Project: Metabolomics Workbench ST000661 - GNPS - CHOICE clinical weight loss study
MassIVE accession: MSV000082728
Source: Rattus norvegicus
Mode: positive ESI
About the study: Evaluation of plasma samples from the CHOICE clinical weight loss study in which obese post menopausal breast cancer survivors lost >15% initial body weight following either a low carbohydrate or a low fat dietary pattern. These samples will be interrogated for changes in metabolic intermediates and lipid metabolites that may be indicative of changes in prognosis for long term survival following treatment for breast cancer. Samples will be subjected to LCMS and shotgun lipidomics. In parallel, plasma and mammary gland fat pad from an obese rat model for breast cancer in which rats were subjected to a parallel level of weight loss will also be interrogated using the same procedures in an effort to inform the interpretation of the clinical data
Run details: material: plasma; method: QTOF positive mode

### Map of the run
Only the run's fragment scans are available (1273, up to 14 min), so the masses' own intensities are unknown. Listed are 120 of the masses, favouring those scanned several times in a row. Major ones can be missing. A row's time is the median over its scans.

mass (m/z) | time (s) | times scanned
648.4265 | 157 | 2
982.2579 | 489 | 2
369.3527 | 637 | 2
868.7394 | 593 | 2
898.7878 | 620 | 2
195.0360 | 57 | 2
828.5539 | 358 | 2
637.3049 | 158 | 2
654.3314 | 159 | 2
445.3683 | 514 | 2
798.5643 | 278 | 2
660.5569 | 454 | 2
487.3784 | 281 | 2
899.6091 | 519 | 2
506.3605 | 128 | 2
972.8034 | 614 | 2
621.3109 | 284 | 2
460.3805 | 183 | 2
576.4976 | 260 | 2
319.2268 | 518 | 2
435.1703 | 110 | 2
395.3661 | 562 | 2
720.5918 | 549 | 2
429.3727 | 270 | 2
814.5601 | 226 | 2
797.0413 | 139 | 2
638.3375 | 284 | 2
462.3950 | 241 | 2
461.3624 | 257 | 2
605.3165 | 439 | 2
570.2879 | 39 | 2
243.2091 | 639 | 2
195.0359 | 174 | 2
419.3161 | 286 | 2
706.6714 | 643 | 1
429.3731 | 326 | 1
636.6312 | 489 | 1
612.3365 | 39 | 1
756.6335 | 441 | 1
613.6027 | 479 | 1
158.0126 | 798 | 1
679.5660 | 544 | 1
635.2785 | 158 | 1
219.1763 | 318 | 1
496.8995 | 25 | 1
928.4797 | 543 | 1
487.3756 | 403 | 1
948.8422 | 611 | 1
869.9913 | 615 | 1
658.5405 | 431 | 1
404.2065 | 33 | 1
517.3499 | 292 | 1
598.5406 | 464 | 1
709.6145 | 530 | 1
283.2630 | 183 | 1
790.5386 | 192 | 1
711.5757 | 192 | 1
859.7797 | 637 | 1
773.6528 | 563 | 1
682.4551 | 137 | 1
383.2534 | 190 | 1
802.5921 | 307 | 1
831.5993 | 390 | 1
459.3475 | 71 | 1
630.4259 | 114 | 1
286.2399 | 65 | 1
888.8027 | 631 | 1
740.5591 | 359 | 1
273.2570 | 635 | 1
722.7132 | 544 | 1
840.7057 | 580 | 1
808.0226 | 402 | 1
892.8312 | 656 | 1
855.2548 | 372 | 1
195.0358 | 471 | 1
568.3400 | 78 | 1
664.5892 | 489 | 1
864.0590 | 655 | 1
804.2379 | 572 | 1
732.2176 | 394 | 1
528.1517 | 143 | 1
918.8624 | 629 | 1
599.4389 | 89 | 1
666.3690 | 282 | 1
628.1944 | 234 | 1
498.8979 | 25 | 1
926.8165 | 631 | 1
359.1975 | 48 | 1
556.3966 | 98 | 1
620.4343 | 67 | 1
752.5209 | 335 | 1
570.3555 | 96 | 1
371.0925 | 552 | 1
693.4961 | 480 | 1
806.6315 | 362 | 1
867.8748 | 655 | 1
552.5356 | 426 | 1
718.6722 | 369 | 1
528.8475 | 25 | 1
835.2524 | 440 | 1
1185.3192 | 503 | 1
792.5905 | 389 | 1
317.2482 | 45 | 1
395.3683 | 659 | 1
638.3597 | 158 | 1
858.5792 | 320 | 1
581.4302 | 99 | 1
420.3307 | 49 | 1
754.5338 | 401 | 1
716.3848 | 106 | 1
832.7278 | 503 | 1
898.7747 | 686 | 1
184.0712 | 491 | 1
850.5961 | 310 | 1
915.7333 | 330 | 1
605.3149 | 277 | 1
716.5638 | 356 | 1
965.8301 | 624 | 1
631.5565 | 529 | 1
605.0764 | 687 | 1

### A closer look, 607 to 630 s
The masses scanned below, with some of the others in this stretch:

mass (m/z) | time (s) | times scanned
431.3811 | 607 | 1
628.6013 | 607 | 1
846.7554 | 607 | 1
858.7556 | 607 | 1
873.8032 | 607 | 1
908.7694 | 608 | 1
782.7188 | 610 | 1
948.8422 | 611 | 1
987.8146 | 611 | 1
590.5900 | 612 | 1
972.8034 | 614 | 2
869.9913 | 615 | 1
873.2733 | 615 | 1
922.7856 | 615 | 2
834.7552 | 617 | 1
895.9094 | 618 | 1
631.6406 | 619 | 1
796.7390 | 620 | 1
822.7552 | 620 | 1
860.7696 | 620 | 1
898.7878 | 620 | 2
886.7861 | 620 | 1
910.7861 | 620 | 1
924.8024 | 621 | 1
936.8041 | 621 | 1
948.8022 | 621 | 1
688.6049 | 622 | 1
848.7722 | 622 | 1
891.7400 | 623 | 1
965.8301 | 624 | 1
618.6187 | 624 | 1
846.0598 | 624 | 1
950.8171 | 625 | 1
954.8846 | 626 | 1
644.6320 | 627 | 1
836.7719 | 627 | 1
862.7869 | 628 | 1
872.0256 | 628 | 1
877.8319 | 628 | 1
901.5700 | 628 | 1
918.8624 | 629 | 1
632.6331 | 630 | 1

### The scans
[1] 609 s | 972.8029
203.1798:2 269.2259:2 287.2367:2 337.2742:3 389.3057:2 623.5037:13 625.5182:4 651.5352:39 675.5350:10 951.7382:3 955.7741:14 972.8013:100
Lipid: TG 60:10 (C63H102O6, [M+NH4]+).
Fragment ions: 972.8013 C63H106NO6+ (precursor); 955.7741 C63H103O6+; 675.5350 C45H71O4+; 651.5352 C43H71O4+; 625.5182 C41H69O4+; 623.5037 C41H67O4+; 389.3057 C25H41O3+; 337.2742 C21H37O3+; 287.2367 C20H31O+; 269.2259 C20H29+; 203.1798 C15H23+

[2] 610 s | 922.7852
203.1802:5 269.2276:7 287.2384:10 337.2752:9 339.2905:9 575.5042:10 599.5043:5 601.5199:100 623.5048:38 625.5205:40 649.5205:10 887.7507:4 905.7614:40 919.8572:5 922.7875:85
Level 3: TG 56:7 | C59H100O6 | [M+NH4]+.
Fragment ions: 922.7875 C59H104NO6+ (precursor); 905.7614 C59H101O6+; 887.7507 C59H99O5+; 649.5205 C43H69O4+; 625.5205 C41H69O4+; 623.5048 C41H67O4+; 601.5199 C39H69O4+; 599.5043 C39H67O4+; 575.5042 C37H67O4+; 339.2905 C21H39O3+; 337.2752 C21H37O3+; 287.2384 C20H31O+; 269.2276 C20H29+; 203.1802 C15H23+

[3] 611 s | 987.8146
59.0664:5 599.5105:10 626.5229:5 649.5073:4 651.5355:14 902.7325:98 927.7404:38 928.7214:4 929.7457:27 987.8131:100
Ion formula probably C63H107N2O6+. Another ion of the same compound would help confirm this. Confidence 0.79.
Fragment ions: 987.8131 C63H107N2O6+ (precursor); 929.7457 C60H99NO6+•; 927.7404 C61H99O6+; 902.7325 C59H98O6+•; 651.5355 C43H71O4+

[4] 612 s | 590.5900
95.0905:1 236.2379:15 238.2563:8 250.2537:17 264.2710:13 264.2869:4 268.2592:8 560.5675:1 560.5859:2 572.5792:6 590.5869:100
Level 3: Cer 39:1;O2 | C39H77NO3 | [M+H-H2O]+.
Fragment ions: 590.5869 C39H76NO2+ (precursor); 572.5792 C39H74NO+; 250.2537 C17H32N+; 236.2379 C16H30N+

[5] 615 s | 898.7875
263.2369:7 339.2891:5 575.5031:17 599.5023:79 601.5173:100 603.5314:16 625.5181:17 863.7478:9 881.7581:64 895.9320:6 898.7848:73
[M+NH4]+ of TG 54:5, C57H100O6 (rule-based lipid annotation).
Fragment ions: 898.7848 C57H104NO6+ (precursor); 881.7581 C57H101O6+; 863.7478 C57H99O5+; 625.5181 C41H69O4+; 601.5173 C39H69O4+; 599.5023 C39H67O4+; 575.5031 C37H67O4+; 339.2891 C21H39O3+; 263.2369 C18H31O+

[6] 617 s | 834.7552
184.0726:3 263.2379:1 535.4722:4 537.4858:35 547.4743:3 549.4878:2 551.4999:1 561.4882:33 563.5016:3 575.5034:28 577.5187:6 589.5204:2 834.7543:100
Level 3: TG 49:2 | C52H96O6 | [M+NH4]+.
Fragment ions: 834.7543 C52H100NO6+ (precursor); 589.5204 C38H69O4+; 577.5187 C37H69O4+; 575.5034 C37H67O4+; 563.5016 C36H67O4+; 561.4882 C36H65O4+; 549.4878 C35H65O4+; 547.4743 C35H63O4+; 537.4858 C34H65O4+; 535.4722 C34H63O4+; 263.2379 C18H31O+

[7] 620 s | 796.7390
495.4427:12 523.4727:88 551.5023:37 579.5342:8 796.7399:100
[M+NH4]+ of TG 46:0, C49H94O6 (rule-based lipid annotation).
Fragment ions: 796.7399 C49H98NO6+ (precursor); 579.5342 C37H71O4+; 551.5023 C35H67O4+; 523.4727 C33H63O4+; 495.4427 C31H59O4+

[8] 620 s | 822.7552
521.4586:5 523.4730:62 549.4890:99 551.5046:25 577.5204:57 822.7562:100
[M+NH4]+ of TG 48:1, C51H96O6 (rule-based lipid annotation).
Fragment ions: 822.7562 C51H100NO6+ (precursor); 577.5204 C37H69O4+; 551.5046 C35H67O4+; 549.4890 C35H65O4+; 523.4730 C33H63O4+; 521.4586 C33H61O4+

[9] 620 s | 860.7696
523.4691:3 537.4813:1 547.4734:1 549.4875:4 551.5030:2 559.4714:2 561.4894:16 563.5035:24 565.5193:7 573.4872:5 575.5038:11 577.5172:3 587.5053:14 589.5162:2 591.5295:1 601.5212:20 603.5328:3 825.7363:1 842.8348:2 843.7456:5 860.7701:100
Lipid: TG 51:3 (C54H98O6, [M+NH4]+). Sum composition; the individual chains are not resolved.
Fragment ions: 860.7701 C54H102NO6+ (precursor); 843.7456 C54H99O6+; 825.7363 C54H97O5+; 603.5328 C39H71O4+; 601.5212 C39H69O4+; 587.5053 C38H67O4+; 577.5172 C37H69O4+; 575.5038 C37H67O4+; 573.4872 C37H65O4+; 565.5193 C36H69O4+; 563.5035 C36H67O4+; 561.4894 C36H65O4+; 559.4714 C36H63O4+; 551.5030 C35H67O4+; 549.4875 C35H65O4+; 547.4734 C35H63O4+

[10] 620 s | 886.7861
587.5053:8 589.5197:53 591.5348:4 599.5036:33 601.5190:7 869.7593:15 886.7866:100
Lipid: TG 53:4 (C56H100O6, [M+NH4]+).
Fragment ions: 886.7866 C56H104NO6+ (precursor); 869.7593 C56H101O6+; 601.5190 C39H69O4+; 599.5036 C39H67O4+; 591.5348 C38H71O4+; 589.5197 C38H69O4+; 587.5053 C38H67O4+

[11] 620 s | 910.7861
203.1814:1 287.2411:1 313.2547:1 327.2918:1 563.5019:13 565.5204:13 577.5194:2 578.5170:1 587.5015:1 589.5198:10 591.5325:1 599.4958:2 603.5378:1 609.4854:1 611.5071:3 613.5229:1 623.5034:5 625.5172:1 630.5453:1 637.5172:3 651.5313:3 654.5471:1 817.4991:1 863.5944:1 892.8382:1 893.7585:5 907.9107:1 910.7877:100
Lipid: TG 55:6 (C58H100O6, [M+NH4]+).
Fragment ions: 910.7877 C58H104NO6+ (precursor); 893.7585 C58H101O6+; 654.5471 C42H72NO4+; 637.5172 C42H69O4+; 630.5453 C40H72NO4+; 625.5172 C41H69O4+; 623.5034 C41H67O4+; 611.5071 C40H67O4+; 609.4854 C40H65O4+; 591.5325 C38H71O4+; 589.5198 C38H69O4+; 587.5015 C38H67O4+; 578.5170 C36H68NO4+; 577.5194 C37H69O4+; 565.5204 C36H69O4+; 563.5019 C36H67O4+

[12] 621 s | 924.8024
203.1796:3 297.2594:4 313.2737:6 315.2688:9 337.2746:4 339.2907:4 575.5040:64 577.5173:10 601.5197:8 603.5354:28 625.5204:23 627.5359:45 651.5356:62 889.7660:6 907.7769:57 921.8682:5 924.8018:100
Level 3: TG 56:6 | C59H102O6 | [M+NH4]+.
Fragment ions: 924.8018 C59H106NO6+ (precursor); 907.7769 C59H103O6+; 889.7660 C59H101O5+; 651.5356 C43H71O4+; 627.5359 C41H71O4+; 625.5204 C41H69O4+; 603.5354 C39H71O4+; 601.5197 C39H69O4+; 577.5173 C37H69O4+; 575.5040 C37H67O4+; 339.2907 C21H39O3+; 337.2746 C21H37O3+; 315.2688 C22H35O+; 313.2737 C19H37O3+; 297.2594 C22H33+; 203.1796 C15H23+

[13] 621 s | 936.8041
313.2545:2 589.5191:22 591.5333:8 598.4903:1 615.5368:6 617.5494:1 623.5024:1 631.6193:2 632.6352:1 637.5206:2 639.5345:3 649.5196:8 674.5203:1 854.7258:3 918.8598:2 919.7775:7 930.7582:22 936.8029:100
Lipid: TG 57:7 (C60H102O6, [M+NH4]+).
Fragment ions: 936.8029 C60H106NO6+ (precursor); 919.7775 C60H103O6+; 854.7258 C54H96NO6+; 649.5196 C43H69O4+; 639.5345 C42H71O4+; 637.5206 C42H69O4+; 632.6352 C42H82NO2+; 631.6193 C46H79+; 623.5024 C41H67O4+; 617.5494 C40H73O4+; 615.5368 C40H71O4+; 591.5333 C38H71O4+; 589.5191 C38H69O4+; 313.2545 C22H33O+

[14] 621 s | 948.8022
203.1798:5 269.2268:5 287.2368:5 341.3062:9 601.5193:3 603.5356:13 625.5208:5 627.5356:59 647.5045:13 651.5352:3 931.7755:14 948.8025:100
Level 3: TG 58:8 | C61H102O6 | [M+NH4]+.
Fragment ions: 948.8025 C61H106NO6+ (precursor); 931.7755 C61H103O6+; 651.5352 C43H71O4+; 647.5045 C43H67O4+; 627.5356 C41H71O4+; 625.5208 C41H69O4+; 603.5356 C39H71O4+; 601.5193 C39H69O4+; 341.3062 C21H41O3+; 287.2368 C20H31O+; 269.2268 C20H29+; 203.1798 C15H23+

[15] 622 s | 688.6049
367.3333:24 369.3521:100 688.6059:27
Level 3: CE 20:5 | C47H74O2 | [M+NH4]+.
Fragment ions: 688.6059 C47H78NO2+ (precursor); 369.3521 C27H45+

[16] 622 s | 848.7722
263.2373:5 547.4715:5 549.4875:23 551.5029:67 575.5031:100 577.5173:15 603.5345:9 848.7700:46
[M+NH4]+ of TG 50:2, C53H98O6 (rule-based lipid annotation).
Fragment ions: 848.7700 C53H102NO6+ (precursor); 603.5345 C39H71O4+; 577.5173 C37H69O4+; 575.5031 C37H67O4+; 551.5029 C35H67O4+; 549.4875 C35H65O4+; 547.4715 C35H63O4+; 263.2373 C18H31O+

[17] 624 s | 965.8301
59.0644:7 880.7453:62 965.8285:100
Ion formula probably C61H109N2O6+. Another ion of the same compound would help confirm this.

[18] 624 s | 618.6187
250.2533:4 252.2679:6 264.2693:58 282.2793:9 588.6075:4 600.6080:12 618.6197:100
Level 3: Cer 18:1;O2/23:0 | C41H81NO3 | [M+H-H2O]+.
Fragment ions: 618.6197 C41H80NO2+ (precursor); 600.6080 C41H78NO+; 588.6075 C40H78NO+; 282.2793 C18H36NO+; 264.2693 C18H34N+; 252.2679 C17H34N+; 250.2533 C17H32N+

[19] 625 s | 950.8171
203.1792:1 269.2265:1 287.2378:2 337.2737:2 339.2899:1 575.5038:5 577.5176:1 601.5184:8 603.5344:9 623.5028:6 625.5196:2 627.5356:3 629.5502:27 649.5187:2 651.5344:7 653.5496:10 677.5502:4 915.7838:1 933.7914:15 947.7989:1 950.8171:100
[M+NH4]+ of TG 58:7, C61H104O6 (rule-based lipid annotation).
Fragment ions: 950.8171 C61H108NO6+ (precursor); 933.7914 C61H105O6+; 915.7838 C61H103O5+; 677.5502 C45H73O4+; 653.5496 C43H73O4+; 651.5344 C43H71O4+; 649.5187 C43H69O4+; 629.5502 C41H73O4+; 627.5356 C41H71O4+; 625.5196 C41H69O4+; 623.5028 C41H67O4+; 603.5344 C39H71O4+; 601.5184 C39H69O4+; 577.5176 C37H69O4+; 575.5038 C37H67O4+; 339.2899 C21H39O3+; 337.2737 C21H37O3+; 287.2378 C20H31O+; 269.2265 C20H29+; 203.1792 C15H23+

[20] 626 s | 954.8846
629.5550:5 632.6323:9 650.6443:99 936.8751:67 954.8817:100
C62H116NO5+; most likely C62H115NO5 as [M+H]+. No structure assigned. Confidence 0.75.
Fragment ions: 954.8817 C62H116NO5+ (precursor); 936.8751 C62H114NO4+; 650.6443 C42H84NO3+; 632.6323 C42H82NO2+
Ranked candidates for C62H115NO5 [M+H]+: CCCCCC=CCC=CCC=CCC=CCCCC(=O)OC(CCCCCCCCCCCCCCC)CC(=O)NC(CO)C(O)CCCCCCCCCCCCCCCCCCCCC (in silico): 0.05; CCCCCC=CCC=CCC=CCC=CCCCC(=O)OCC(NC(=O)CCCCCCCCCCCCCCCCCCCCCCC)C(O)C(O)CCCCCCCCCCCCCC (in silico): 0.05; CCCCCC=CCC=CCC=CCC=CCCCC(=O)OC(CCCCCCCCCCCCCCCCC)CC(=O)NC(CO)C(O)CCCCCCCCCCCCCCCCCCC: 0.05; CCCCCC=CCC=CCC=CCC=CCCCC(=O)OC(CCCCCCCCCCCCCCCCCCC)CC(=O)NC(CO)C(O)CCCCCCCCCCCCCCCCC: 0.03; CCCCCC=CCC=CCC=CCC=CCCCC(=O)OC(CCCCCCCCCCCCCCCCCC)CC(=O)NC(CO)C(O)CCCCCCCCCCCCCCCCCC: 0.03; not listed: 0.79

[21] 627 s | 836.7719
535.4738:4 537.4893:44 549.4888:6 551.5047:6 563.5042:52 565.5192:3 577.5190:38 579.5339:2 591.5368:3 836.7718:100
Level 3: TG 49:1 | C52H98O6 | [M+NH4]+.
Fragment ions: 836.7718 C52H102NO6+ (precursor); 591.5368 C38H71O4+; 579.5339 C37H71O4+; 577.5190 C37H69O4+; 565.5192 C36H69O4+; 563.5042 C36H67O4+; 551.5047 C35H67O4+; 549.4888 C35H65O4+; 537.4893 C34H65O4+; 535.4738 C34H63O4+

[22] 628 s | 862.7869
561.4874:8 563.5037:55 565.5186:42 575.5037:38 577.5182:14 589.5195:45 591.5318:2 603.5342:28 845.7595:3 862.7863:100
triacylglycerol; TG 51:2; C54H100O6; [M+NH4]+. Sum composition; the individual chains are not resolved.
Fragment ions: 862.7863 C54H104NO6+ (precursor); 845.7595 C54H101O6+; 603.5342 C39H71O4+; 589.5195 C38H69O4+; 577.5182 C37H69O4+; 575.5037 C37H67O4+; 565.5186 C36H69O4+; 563.5037 C36H67O4+; 561.4874 C36H65O4+

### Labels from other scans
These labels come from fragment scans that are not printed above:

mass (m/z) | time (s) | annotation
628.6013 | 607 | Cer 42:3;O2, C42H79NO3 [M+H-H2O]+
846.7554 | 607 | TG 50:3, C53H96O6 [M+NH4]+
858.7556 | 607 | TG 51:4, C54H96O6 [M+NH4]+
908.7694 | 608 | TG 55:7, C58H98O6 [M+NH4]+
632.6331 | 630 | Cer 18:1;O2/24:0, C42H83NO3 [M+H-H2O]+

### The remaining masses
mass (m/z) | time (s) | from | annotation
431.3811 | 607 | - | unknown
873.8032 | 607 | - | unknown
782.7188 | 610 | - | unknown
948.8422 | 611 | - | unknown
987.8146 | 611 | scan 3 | tentatively C63H107N2O6+
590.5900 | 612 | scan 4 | Cer 39:1;O2, C39H77NO3 [M+H-H2O]+
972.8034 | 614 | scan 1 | TG 60:10, C63H102O6 [M+NH4]+
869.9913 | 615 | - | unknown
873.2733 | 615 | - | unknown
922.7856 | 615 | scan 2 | TG 56:7, C59H100O6 [M+NH4]+
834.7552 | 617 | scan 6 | TG 49:2, C52H96O6 [M+NH4]+
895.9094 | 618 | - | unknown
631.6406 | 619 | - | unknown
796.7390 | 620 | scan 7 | TG 46:0, C49H94O6 [M+NH4]+
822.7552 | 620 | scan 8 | TG 48:1, C51H96O6 [M+NH4]+
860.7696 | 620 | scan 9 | TG 51:3, C54H98O6 [M+NH4]+
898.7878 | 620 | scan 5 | TG 54:5, C57H100O6 [M+NH4]+
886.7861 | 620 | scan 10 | TG 53:4, C56H100O6 [M+NH4]+
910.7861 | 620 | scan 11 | TG 55:6, C58H100O6 [M+NH4]+
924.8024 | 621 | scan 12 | TG 56:6, C59H102O6 [M+NH4]+
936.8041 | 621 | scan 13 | TG 57:7, C60H102O6 [M+NH4]+
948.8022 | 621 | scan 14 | TG 58:8, C61H102O6 [M+NH4]+
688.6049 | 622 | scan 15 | CE 20:5, C47H74O2 [M+NH4]+
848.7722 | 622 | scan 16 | TG 50:2, C53H98O6 [M+NH4]+
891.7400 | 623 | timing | probably [M+Na]+ of the molecule that gives 886.7861 (TG 53:4)
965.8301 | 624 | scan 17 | tentatively C61H109N2O6+
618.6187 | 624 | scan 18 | Cer 18:1;O2/23:0, C41H81NO3 [M+H-H2O]+
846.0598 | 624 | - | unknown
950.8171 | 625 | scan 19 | TG 58:7, C61H104O6 [M+NH4]+
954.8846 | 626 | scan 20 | probably C62H115NO5 [M+H]+
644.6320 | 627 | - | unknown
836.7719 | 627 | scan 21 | TG 49:1, C52H98O6 [M+NH4]+
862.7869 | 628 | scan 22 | TG 51:2, C54H100O6 [M+NH4]+
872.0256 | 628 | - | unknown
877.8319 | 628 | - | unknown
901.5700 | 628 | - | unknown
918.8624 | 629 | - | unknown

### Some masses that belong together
- At 620 s, 2 masses probably come from one molecule, TG 53:4 (C56H100O6): 886.7861 [M+NH4]+ and 891.7400 [M+Na]+.